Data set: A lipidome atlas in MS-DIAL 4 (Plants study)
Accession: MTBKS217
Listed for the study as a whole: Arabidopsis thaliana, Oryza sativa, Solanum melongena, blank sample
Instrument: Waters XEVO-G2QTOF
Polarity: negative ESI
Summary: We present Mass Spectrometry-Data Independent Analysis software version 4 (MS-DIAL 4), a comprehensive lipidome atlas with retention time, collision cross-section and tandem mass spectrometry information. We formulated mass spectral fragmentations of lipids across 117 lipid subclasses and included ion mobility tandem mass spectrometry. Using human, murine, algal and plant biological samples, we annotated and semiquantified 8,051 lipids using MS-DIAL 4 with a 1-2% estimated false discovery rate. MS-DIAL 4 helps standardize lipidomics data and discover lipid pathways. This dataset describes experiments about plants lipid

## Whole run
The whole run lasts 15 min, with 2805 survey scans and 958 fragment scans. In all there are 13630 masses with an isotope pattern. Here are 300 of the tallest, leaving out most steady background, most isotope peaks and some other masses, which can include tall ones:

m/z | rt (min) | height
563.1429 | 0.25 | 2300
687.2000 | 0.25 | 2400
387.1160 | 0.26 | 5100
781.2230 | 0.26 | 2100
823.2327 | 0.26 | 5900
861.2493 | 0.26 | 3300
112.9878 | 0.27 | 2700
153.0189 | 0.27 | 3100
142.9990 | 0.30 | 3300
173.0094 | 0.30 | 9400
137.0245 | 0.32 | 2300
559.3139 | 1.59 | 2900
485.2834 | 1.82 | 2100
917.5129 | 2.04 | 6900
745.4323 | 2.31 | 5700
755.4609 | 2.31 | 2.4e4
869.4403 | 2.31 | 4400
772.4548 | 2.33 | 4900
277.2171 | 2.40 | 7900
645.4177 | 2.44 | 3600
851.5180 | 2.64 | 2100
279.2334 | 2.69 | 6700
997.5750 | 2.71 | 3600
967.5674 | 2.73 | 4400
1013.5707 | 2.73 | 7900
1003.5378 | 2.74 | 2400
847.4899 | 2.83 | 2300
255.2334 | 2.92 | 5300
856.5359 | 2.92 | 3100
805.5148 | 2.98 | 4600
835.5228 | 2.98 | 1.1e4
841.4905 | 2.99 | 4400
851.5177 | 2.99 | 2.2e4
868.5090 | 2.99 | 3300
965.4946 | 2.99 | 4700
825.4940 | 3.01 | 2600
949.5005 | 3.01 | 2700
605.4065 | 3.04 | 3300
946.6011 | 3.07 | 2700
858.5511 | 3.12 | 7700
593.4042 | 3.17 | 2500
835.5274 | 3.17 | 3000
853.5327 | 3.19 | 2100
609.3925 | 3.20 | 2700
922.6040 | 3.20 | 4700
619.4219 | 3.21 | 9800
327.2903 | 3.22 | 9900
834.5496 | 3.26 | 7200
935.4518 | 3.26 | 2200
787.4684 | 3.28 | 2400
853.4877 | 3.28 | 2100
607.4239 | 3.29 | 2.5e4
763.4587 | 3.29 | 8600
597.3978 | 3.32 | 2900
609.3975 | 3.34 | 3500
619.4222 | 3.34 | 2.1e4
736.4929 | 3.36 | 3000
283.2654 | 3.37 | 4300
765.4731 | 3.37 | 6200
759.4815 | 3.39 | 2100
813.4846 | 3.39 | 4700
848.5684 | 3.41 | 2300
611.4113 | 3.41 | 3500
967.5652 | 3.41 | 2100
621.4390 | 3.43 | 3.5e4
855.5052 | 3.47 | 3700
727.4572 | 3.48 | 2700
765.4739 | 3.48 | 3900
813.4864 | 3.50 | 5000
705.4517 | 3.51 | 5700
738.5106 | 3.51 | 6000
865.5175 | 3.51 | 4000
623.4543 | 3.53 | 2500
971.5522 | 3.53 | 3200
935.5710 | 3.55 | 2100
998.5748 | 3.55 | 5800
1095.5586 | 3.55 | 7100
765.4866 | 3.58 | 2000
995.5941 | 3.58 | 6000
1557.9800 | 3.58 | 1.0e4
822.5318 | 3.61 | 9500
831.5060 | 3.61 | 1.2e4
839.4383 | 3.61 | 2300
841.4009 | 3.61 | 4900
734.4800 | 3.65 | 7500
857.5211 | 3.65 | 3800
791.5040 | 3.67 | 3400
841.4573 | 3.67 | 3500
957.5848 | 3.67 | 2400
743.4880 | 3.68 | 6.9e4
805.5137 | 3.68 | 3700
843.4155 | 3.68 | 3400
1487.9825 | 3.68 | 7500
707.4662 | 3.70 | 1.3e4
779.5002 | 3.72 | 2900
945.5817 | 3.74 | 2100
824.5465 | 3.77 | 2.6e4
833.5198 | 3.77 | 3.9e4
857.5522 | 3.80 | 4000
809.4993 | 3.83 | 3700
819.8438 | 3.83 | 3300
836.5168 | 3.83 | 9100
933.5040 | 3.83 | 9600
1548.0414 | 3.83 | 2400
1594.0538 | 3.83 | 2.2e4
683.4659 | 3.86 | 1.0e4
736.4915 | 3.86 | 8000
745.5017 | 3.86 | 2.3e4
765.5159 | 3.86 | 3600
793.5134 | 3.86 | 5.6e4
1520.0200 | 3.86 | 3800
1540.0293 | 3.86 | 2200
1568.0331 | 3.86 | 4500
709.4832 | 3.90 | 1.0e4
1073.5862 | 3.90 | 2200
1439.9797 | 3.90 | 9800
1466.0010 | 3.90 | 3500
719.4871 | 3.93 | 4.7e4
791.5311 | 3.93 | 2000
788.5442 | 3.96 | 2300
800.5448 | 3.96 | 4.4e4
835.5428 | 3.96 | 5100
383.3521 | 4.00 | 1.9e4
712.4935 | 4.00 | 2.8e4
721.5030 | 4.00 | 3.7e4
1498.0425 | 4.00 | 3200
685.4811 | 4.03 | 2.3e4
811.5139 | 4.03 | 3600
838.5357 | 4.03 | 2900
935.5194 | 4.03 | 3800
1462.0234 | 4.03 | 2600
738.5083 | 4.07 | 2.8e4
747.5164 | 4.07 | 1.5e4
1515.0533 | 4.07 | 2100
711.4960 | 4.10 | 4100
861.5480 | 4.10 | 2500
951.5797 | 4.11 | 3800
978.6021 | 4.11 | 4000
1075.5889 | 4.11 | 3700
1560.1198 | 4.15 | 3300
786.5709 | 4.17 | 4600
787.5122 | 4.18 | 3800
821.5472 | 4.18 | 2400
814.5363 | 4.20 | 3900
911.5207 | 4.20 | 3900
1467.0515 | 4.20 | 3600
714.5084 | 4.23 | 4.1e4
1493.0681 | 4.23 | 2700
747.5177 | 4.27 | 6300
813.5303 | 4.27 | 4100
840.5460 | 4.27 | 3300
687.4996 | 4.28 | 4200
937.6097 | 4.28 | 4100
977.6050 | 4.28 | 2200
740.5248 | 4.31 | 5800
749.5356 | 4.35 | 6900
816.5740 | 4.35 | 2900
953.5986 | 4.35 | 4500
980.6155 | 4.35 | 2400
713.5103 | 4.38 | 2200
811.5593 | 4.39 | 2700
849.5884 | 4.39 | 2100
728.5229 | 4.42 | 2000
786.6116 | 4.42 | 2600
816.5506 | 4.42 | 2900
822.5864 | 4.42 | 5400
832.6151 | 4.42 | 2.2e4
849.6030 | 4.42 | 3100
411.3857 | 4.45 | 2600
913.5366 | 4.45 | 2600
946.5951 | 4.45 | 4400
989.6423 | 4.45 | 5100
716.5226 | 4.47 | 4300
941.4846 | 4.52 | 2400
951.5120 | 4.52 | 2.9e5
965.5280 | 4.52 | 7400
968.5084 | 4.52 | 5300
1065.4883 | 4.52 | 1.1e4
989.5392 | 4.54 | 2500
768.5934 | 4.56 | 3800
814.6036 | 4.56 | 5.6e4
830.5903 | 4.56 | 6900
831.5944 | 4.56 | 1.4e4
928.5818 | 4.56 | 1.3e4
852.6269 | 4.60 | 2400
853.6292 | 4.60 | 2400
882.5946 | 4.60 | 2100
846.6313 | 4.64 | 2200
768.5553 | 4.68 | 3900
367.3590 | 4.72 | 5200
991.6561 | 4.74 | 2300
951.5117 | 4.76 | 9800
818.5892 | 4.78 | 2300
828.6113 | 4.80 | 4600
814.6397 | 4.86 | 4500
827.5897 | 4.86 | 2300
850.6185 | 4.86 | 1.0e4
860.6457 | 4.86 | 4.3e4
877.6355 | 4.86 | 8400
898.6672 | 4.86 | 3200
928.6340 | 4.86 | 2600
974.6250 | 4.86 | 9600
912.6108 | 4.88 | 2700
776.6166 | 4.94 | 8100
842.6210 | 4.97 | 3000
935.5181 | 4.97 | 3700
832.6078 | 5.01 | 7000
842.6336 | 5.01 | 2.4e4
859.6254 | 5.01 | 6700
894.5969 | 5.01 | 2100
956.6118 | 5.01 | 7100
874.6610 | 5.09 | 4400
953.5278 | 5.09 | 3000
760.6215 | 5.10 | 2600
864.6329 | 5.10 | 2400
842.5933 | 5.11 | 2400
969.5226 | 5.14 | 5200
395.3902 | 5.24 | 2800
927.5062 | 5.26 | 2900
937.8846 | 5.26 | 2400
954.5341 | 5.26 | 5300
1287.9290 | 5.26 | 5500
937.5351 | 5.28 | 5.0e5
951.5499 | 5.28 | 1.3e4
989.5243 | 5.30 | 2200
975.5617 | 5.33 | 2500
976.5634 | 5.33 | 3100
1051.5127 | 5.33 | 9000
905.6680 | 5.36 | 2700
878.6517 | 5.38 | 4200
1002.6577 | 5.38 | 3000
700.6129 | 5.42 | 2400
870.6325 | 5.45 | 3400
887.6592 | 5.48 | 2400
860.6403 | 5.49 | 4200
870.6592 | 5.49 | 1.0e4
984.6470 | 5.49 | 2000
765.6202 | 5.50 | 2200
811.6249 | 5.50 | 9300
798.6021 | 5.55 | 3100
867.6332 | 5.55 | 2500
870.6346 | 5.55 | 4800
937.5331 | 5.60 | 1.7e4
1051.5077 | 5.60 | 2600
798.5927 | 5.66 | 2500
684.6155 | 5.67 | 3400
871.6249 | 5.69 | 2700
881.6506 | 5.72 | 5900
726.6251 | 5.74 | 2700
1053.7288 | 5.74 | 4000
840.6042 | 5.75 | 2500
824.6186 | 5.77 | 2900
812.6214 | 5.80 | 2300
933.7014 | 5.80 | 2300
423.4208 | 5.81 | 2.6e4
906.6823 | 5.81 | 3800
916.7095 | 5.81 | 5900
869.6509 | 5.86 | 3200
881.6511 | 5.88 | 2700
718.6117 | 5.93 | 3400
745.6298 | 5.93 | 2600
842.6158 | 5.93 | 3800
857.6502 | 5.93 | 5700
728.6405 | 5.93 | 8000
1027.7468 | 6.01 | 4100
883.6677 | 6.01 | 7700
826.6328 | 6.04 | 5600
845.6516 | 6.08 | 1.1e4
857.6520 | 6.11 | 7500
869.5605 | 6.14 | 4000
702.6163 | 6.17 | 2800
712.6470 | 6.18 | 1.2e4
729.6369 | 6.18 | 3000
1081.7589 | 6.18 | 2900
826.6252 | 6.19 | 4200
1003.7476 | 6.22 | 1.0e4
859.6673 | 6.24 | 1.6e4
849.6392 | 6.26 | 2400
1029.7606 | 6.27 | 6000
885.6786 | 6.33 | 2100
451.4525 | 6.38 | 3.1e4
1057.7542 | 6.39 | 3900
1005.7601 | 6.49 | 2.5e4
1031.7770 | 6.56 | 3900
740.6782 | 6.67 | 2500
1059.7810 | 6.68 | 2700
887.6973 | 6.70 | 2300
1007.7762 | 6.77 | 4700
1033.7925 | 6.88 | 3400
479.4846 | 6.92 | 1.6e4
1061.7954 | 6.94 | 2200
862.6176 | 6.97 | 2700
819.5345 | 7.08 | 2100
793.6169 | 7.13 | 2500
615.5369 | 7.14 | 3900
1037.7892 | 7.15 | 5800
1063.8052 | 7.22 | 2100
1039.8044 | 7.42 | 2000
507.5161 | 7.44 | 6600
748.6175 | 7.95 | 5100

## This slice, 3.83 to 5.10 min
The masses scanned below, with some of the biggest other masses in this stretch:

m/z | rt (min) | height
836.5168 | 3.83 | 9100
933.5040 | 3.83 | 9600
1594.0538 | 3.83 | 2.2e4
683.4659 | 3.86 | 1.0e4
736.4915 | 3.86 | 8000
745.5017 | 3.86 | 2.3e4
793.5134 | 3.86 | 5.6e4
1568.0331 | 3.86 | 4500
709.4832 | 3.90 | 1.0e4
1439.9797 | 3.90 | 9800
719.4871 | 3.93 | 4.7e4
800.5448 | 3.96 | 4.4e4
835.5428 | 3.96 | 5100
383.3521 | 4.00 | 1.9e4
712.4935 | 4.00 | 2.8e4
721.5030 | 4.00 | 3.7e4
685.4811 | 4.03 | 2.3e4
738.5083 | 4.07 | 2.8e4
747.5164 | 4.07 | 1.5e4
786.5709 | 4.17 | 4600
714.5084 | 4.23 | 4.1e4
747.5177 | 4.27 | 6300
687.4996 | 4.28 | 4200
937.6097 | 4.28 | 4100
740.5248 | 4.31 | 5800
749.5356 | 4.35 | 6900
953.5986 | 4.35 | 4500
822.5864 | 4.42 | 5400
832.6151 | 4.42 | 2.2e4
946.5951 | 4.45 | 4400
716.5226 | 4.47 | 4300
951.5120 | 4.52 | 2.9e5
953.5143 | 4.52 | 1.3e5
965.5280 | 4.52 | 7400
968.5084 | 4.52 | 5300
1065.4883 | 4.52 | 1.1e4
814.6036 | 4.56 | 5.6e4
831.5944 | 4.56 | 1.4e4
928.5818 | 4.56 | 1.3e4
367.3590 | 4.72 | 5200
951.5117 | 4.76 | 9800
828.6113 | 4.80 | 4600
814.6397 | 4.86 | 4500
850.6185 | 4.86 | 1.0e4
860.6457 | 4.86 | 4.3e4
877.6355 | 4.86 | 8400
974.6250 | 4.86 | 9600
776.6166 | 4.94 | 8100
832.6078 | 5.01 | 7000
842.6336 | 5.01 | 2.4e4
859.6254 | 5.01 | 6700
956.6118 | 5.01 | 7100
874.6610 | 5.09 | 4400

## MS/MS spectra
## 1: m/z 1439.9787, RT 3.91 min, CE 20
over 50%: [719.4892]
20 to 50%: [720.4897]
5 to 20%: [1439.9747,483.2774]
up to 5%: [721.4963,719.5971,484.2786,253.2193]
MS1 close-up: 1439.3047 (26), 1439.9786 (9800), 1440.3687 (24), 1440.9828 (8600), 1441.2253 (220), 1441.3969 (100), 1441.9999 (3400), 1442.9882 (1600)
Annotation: Composition C76H145O20P2-; not identified further. Another ion of the same compound would help confirm this. Some main peaks are unassigned, so the spectrum may be mixed.

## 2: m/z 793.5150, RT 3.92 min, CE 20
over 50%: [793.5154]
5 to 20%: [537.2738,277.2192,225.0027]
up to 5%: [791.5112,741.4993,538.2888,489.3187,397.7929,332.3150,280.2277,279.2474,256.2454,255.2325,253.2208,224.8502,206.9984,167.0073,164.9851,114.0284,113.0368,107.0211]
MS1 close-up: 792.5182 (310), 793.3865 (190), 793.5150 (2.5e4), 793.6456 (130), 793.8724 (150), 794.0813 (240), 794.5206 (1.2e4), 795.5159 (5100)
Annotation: Likely the lipid SQDG 32:0 (C41H78O12S, [M-H]-). Confidence 0.80.
Assigned peaks:
  164.9851 C4H5O5S-
  255.2325 C16H31O2-
  537.2738 C25H45O10S-

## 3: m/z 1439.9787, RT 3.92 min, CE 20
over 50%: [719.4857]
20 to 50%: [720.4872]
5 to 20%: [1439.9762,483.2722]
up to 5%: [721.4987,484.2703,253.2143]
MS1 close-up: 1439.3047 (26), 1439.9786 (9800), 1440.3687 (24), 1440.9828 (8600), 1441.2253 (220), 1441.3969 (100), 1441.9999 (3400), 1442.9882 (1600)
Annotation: Composition C76H145O20P2-; not identified further. Another ion of the same compound would help confirm this. Some main peaks are unassigned, so the spectrum may be mixed.

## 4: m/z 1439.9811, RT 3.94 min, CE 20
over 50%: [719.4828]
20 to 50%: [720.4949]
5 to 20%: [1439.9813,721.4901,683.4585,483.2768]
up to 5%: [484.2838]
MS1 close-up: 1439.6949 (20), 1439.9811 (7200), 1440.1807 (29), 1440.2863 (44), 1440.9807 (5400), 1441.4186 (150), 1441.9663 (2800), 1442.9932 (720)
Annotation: Composition C76H145O20P2-; not identified further. Another ion of the same compound would help confirm this. Some main peaks are unassigned, so the spectrum may be mixed.

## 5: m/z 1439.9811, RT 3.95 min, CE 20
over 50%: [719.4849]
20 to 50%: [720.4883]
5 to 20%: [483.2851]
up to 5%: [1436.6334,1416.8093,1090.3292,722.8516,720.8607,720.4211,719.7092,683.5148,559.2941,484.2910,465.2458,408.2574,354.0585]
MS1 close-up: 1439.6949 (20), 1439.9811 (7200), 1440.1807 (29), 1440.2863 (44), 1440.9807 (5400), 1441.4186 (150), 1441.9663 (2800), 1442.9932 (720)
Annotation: Composition C76H145O20P2-; not identified further. Another ion of the same compound would help confirm this. Some main peaks are unassigned, so the spectrum may be mixed.

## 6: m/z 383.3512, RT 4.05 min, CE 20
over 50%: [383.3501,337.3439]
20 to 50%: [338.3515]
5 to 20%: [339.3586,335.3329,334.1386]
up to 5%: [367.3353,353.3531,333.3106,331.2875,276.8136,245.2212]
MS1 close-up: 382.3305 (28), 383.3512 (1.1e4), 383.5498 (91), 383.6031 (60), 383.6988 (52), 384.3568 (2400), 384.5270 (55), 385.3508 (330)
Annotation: Composition C24H47O3-; not identified further. A better scan would help confirm this.

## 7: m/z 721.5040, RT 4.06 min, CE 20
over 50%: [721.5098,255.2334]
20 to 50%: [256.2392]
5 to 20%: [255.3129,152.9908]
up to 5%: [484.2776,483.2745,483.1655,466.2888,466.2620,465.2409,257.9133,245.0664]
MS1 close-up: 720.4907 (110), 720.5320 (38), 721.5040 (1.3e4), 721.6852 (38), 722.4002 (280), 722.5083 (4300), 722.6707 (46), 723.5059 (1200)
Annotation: Best ion formula, uncertain: C38H74O10P-.
Assigned peaks:
  255.2334 C16H31O2-
  721.5098 C38H74O10P- (precursor)

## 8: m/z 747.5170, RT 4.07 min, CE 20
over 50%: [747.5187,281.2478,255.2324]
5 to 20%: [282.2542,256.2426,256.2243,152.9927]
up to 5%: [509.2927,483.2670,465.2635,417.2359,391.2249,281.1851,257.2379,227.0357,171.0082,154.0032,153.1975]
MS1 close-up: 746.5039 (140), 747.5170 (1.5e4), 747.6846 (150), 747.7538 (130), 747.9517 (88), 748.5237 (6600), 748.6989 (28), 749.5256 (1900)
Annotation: Best ion formula, uncertain: C40H76O10P-.
Assigned peaks:
  255.2324 C16H31O2-
  281.2478 C18H33O2-
  747.5187 C40H76O10P- (precursor)

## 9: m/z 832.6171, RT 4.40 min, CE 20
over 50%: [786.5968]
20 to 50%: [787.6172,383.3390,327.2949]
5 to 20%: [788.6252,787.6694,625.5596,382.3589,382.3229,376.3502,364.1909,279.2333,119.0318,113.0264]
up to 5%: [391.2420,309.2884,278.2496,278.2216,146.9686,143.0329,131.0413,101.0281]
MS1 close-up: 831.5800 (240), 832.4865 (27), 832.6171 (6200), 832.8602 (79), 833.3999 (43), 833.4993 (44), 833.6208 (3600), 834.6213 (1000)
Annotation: Best ion formula, uncertain: C45H86NO12-. Some main peaks are unassigned, so the spectrum may be mixed.

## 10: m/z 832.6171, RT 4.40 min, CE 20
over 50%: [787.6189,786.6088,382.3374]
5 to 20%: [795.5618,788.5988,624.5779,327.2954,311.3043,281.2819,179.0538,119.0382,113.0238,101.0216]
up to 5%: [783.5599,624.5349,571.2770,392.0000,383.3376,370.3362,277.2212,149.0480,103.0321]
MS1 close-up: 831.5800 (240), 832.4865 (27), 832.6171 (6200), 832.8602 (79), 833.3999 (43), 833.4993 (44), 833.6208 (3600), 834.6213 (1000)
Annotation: Composition C45H86NO12-; not identified further. A better scan would help confirm this. Confidence 0.95.
Assigned peaks:
  113.0238 C5H5O3-
  370.3362 C22H44NO3-
  624.5779 C42H74NO2-
  786.6088 C44H84NO10- (CH2O2 lost)

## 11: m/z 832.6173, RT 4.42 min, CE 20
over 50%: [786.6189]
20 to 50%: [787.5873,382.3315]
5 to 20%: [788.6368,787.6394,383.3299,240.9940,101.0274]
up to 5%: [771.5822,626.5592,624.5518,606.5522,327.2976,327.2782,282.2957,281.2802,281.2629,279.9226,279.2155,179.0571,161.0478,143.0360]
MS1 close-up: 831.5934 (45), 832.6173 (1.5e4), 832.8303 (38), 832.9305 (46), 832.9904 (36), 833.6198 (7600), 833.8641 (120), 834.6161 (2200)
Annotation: Composition C45H86NO12-; not identified further.

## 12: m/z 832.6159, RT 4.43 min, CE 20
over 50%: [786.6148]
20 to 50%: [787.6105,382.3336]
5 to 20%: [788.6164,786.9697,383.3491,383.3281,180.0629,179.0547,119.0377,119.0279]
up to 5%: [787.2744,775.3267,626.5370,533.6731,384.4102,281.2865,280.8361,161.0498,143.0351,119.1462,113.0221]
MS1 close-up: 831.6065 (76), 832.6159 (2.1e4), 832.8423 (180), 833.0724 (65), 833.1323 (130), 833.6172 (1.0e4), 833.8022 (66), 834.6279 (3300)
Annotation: Composition C45H86NO12-; not identified further. A better scan would help confirm this. Confidence 0.97.
Assigned peaks:
  179.0547 C6H11O6-
  382.3336 C23H44NO3-
  626.5370 C37H72NO6-
  786.6148 C44H84NO10- (CH2O2 lost)

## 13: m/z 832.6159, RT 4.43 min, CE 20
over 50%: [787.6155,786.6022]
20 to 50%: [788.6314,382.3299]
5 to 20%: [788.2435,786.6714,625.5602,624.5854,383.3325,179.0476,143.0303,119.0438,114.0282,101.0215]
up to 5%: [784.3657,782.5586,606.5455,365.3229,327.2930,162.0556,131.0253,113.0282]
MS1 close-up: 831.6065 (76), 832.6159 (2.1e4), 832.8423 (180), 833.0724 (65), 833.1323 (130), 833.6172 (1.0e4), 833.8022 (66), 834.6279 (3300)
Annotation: Composition C45H86NO12-; not identified further. A better scan would help confirm this. Confidence 0.97.
Assigned peaks:
  382.3299 C23H44NO3-
  606.5455 C38H72NO4-
  625.5602 C42H73O3-
  788.6314 C44H86NO10- (CO2 lost)

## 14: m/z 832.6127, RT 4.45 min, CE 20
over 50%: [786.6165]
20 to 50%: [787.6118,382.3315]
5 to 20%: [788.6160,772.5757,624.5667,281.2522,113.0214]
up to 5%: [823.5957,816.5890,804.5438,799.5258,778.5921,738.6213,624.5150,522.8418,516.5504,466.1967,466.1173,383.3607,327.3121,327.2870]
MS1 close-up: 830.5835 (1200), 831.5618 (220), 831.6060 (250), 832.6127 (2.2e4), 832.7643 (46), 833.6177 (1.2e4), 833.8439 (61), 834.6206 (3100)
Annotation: Best ion formula, uncertain: C45H86NO12-. Confidence 0.87.
Assigned peaks:
  382.3315 C23H44NO3-
  624.5667 C42H74NO2-
  786.6165 C44H84NO10- (CH2O2 lost)

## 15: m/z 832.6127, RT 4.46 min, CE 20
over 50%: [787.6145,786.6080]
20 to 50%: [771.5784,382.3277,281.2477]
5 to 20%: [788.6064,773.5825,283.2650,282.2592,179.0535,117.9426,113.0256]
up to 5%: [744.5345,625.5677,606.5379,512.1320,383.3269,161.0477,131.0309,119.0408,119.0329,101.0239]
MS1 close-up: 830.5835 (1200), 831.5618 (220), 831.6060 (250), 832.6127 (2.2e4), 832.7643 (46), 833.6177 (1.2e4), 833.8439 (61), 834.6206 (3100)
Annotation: Best ion formula, uncertain: C45H86NO12-. Confidence 0.76.
Assigned peaks:
  113.0256 C5H5O3-
  281.2477 C18H33O2-
  283.2650 C18H35O2-
  786.6080 C44H84NO10- (CH2O2 lost)

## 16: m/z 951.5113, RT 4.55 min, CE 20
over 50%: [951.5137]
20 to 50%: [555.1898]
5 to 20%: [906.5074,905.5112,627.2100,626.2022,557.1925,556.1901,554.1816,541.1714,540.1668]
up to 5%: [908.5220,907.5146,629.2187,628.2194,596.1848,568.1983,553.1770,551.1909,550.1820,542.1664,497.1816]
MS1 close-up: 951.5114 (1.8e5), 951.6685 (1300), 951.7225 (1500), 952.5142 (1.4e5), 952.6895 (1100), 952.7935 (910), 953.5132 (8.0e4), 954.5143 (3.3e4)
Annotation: Losses from the precursor: CO2 to 907.5146, CH2O2 to 905.5112. Formula: undetermined. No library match.

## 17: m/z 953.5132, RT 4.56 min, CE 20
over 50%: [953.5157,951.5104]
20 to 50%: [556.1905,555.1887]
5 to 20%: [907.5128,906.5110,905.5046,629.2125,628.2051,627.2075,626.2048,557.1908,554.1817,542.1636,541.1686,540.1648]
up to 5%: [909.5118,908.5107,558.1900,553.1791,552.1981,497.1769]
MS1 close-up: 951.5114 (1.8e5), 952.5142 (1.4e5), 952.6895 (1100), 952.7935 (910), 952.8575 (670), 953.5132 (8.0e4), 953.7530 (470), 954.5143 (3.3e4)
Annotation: Losses from the precursor: CH2O2 to 907.5128, CH4S to 905.5046. Formula: undetermined. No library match.

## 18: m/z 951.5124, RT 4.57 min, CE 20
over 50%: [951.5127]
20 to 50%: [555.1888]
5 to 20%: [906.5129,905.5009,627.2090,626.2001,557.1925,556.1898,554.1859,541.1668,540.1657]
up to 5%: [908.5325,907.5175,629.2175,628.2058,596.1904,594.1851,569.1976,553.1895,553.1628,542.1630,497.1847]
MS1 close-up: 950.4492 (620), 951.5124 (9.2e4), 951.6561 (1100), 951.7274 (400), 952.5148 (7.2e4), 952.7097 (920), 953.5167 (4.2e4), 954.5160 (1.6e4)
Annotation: Losses from the precursor: CO2 to 907.5175, CH2O2 to 905.5009. Formula: undetermined. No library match.

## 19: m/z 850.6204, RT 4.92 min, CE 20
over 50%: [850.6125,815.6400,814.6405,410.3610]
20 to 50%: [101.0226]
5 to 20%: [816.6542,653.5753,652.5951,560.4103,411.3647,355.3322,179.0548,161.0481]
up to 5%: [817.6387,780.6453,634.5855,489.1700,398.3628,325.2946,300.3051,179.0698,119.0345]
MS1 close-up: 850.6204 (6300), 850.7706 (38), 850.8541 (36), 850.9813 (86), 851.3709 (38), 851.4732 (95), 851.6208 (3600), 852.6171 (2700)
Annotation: [M+Cl]- of HexCer 40:1;O4, C46H89NO10. Confidence 0.94.
Assigned peaks:
  179.0548 C6H11O6-
  398.3628 C24H48NO3-
  410.3610 C25H48NO3-
  560.4103 C31H59ClNO5-
  814.6405 C46H88NO10- (HCl lost)
  850.6125 C46H89ClNO10- (precursor)

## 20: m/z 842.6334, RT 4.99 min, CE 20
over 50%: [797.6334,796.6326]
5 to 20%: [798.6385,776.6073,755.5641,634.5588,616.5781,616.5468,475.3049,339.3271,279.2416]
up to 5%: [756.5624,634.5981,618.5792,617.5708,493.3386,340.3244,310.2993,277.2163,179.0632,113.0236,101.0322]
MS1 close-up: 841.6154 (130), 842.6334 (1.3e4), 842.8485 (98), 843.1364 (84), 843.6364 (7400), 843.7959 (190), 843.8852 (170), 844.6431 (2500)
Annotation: Composition C47H88NO11-; not identified further. Confidence 0.98. Class: Sphingolipids.
Assigned peaks:
  339.3271 C22H43O2-
  616.5468 C36H74NO6-
  616.5781 C44H74N-
  634.5588 C36H76NO7-
  755.5641 C43H79O10- (C4H9NO lost)
  776.6073 C46H82NO8-
  796.6326 C46H86NO9- (CH2O2 lost)

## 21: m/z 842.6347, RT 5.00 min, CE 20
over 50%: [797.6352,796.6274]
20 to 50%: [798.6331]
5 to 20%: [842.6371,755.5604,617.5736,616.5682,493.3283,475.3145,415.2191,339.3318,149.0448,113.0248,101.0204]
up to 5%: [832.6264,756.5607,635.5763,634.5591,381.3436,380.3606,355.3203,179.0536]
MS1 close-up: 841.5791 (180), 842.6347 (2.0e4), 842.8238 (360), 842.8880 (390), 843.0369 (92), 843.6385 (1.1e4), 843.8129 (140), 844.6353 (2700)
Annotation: Composition C47H88NO11-; not identified further. Confidence 0.98. Class: Sphingolipids.
Assigned peaks:
  113.0248 C5H5O3-
  149.0448 C5H9O5-
  355.3203 C22H43O3-
  415.2191 C17H35O11-
  616.5682 C40H74NO3-
  617.5736 C37H77O6-
  634.5591 C36H76NO7-
  796.6274 C46H86NO9- (CH2O2 lost)
  842.6371 C47H88NO11- (precursor)

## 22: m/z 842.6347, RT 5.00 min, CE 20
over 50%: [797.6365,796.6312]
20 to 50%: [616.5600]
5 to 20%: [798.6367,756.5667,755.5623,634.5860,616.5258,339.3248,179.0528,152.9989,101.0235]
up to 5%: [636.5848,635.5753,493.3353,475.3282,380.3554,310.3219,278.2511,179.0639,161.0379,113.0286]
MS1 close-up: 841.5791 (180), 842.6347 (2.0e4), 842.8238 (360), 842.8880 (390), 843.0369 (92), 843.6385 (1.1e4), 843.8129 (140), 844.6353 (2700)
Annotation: Composition C47H88NO11-; not identified further. Confidence 0.98. Class: Sphingolipids.
Assigned peaks:
  101.0235 C4H5O3-
  339.3248 C22H43O2-
  616.5258 C39H70NO4-
  635.5753 C44H75O2-
  755.5623 C43H79O10- (C4H9NO lost)
  756.5667 C42H78NO10- (C5H10O lost)
  796.6312 C46H86NO9- (CH2O2 lost)

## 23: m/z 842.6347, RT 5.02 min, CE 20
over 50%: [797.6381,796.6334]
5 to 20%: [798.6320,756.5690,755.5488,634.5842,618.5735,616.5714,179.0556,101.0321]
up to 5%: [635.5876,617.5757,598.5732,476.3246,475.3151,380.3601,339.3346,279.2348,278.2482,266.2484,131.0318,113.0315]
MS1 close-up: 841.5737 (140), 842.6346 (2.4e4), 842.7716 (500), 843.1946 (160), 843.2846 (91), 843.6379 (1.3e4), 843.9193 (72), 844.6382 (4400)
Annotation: Composition C47H88NO11-; not identified further. Confidence 0.98. Class: Sphingolipids.
Assigned peaks:
  179.0556 C6H11O6-
  616.5714 C40H74NO3-
  756.5690 C42H78NO10- (C5H10O lost)
  796.6334 C46H86NO9- (CH2O2 lost)

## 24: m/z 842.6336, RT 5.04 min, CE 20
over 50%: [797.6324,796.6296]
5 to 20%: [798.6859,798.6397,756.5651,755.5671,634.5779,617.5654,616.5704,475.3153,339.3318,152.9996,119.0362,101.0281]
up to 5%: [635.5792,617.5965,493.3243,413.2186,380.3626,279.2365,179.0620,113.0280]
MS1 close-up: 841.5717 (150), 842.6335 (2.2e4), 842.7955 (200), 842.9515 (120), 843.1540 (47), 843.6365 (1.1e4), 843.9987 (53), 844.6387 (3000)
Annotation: Composition C47H88NO11-; not identified further. Confidence 0.98. Class: Sphingolipids.
Assigned peaks:
  119.0362 C4H7O4-
  616.5704 C40H74NO3-
  617.5654 C44H73O-
  634.5779 C40H76NO4-
  755.5671 C43H79O10- (C4H9NO lost)
  756.5651 C42H78NO10- (C5H10O lost)
  796.6296 C46H86NO9- (CH2O2 lost)
  798.6397 C46H88NO9- (CO2 lost)

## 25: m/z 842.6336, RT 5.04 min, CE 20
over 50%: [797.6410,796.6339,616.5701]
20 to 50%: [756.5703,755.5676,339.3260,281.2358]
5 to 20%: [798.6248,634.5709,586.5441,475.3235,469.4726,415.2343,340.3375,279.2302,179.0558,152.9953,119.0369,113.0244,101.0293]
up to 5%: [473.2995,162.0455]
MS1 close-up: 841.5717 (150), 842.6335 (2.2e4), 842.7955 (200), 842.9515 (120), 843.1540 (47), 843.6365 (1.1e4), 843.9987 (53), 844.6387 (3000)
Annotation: Composition C47H88NO11-; not identified further. Confidence 0.98. Class: Sphingolipids.
Assigned peaks:
  113.0244 C5H5O3-
  179.0558 C6H11O6-
  279.2302 C18H31O2-
  339.3260 C22H43O2-
  415.2343 C21H35O8-
  475.3235 C25H47O8-
  586.5441 C35H72NO5-
  616.5701 C40H74NO3-
  755.5676 C43H79O10- (C4H9NO lost)
  756.5703 C42H78NO10- (C5H10O lost)
  796.6339 C46H86NO9- (CH2O2 lost)

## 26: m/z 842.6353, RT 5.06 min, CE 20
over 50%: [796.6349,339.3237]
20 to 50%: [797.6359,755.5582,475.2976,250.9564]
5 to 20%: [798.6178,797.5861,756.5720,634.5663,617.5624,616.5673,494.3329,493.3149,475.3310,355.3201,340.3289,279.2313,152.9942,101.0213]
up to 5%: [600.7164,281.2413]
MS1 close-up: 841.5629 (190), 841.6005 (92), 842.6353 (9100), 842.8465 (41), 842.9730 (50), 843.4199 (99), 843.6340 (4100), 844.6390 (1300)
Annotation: [M+HCOO]- of HexCer 40:2;O3, C46H87NO9. Confidence 0.91.
Assigned peaks:
  279.2313 C18H31O2-
  339.3237 C22H43O2-
  355.3201 C22H43O3-
  475.3310 C25H47O8-
  494.3329 C24H48NO9-
  616.5673 C40H74NO3-
  617.5624 C44H73O-
  634.5663 C36H76NO7-
  756.5720 C46H78NO7-
  796.6349 C46H86NO9- (CH2O2 lost)
  797.5861 C45H81O11- (C2H7N lost)

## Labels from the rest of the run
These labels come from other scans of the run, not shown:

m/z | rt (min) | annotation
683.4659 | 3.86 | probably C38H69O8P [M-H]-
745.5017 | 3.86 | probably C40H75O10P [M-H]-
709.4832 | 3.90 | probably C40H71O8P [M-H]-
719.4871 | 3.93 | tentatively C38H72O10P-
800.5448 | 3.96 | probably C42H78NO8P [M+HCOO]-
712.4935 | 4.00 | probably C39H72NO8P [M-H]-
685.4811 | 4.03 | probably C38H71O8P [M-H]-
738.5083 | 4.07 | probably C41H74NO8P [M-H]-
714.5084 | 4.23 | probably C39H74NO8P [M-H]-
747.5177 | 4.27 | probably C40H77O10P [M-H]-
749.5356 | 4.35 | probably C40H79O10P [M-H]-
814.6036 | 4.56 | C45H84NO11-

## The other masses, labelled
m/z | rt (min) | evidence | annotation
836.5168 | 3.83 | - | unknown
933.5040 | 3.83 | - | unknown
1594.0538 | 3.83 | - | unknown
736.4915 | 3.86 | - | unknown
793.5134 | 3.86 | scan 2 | likely SQDG 32:0, C41H78O12S [M-H]-
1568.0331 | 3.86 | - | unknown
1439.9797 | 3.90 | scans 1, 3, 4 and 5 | probably C76H145O20P2- (the spectrum may be mixed)
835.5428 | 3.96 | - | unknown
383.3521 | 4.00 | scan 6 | probably C24H47O3-
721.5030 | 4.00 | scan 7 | tentatively C38H74O10P-
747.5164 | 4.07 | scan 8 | tentatively C40H76O10P-
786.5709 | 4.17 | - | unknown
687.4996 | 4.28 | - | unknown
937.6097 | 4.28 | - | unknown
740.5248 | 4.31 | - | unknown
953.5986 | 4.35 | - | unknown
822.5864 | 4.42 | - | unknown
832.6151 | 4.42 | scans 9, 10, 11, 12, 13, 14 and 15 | tentatively C45H86NO12- (the spectrum may be mixed)
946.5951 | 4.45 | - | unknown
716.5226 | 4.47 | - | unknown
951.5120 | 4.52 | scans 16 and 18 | unknown
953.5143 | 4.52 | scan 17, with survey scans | probably an isotope peak of 951.5120
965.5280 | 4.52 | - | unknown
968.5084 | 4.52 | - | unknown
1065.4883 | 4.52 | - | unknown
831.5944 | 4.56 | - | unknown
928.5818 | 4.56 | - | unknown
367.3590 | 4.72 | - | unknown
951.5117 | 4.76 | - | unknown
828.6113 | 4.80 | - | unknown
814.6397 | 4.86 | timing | probably [M-H]- of the molecule that gives 850.6185 (HexCer 40:1;O4)
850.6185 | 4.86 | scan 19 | HexCer 40:1;O4, C46H89NO10 [M+Cl]-
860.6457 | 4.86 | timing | probably [M+HCOO]- of the molecule that gives 850.6185 (HexCer 40:1;O4)
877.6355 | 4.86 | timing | probably [M+NO3]- of the molecule that gives 850.6185 (HexCer 40:1;O4)
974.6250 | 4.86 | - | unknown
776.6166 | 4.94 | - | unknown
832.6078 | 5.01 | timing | probably [M+Cl]- of the molecule that gives 842.6336 (HexCer 40:2;O3)
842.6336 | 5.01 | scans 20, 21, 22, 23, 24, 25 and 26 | HexCer 40:2;O3, C46H87NO9 [M+HCOO]-
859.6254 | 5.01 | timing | probably [M+NO3]- of the molecule that gives 842.6336 (HexCer 40:2;O3)
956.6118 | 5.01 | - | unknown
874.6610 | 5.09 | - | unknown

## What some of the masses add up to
- At 4.86 min, 4 masses probably come from one molecule, HexCer 40:1;O4 (C46H89NO10): 850.6185 [M+Cl]-, 814.6397 [M-H]-, 860.6457 [M+HCOO]- and 877.6355 [M+NO3]-.
- At 5.01 min, 3 masses probably come from one molecule, HexCer 40:2;O3 (C46H87NO9): 842.6336 [M+HCOO]-, 832.6078 [M+Cl]- and 859.6254 [M+NO3]-.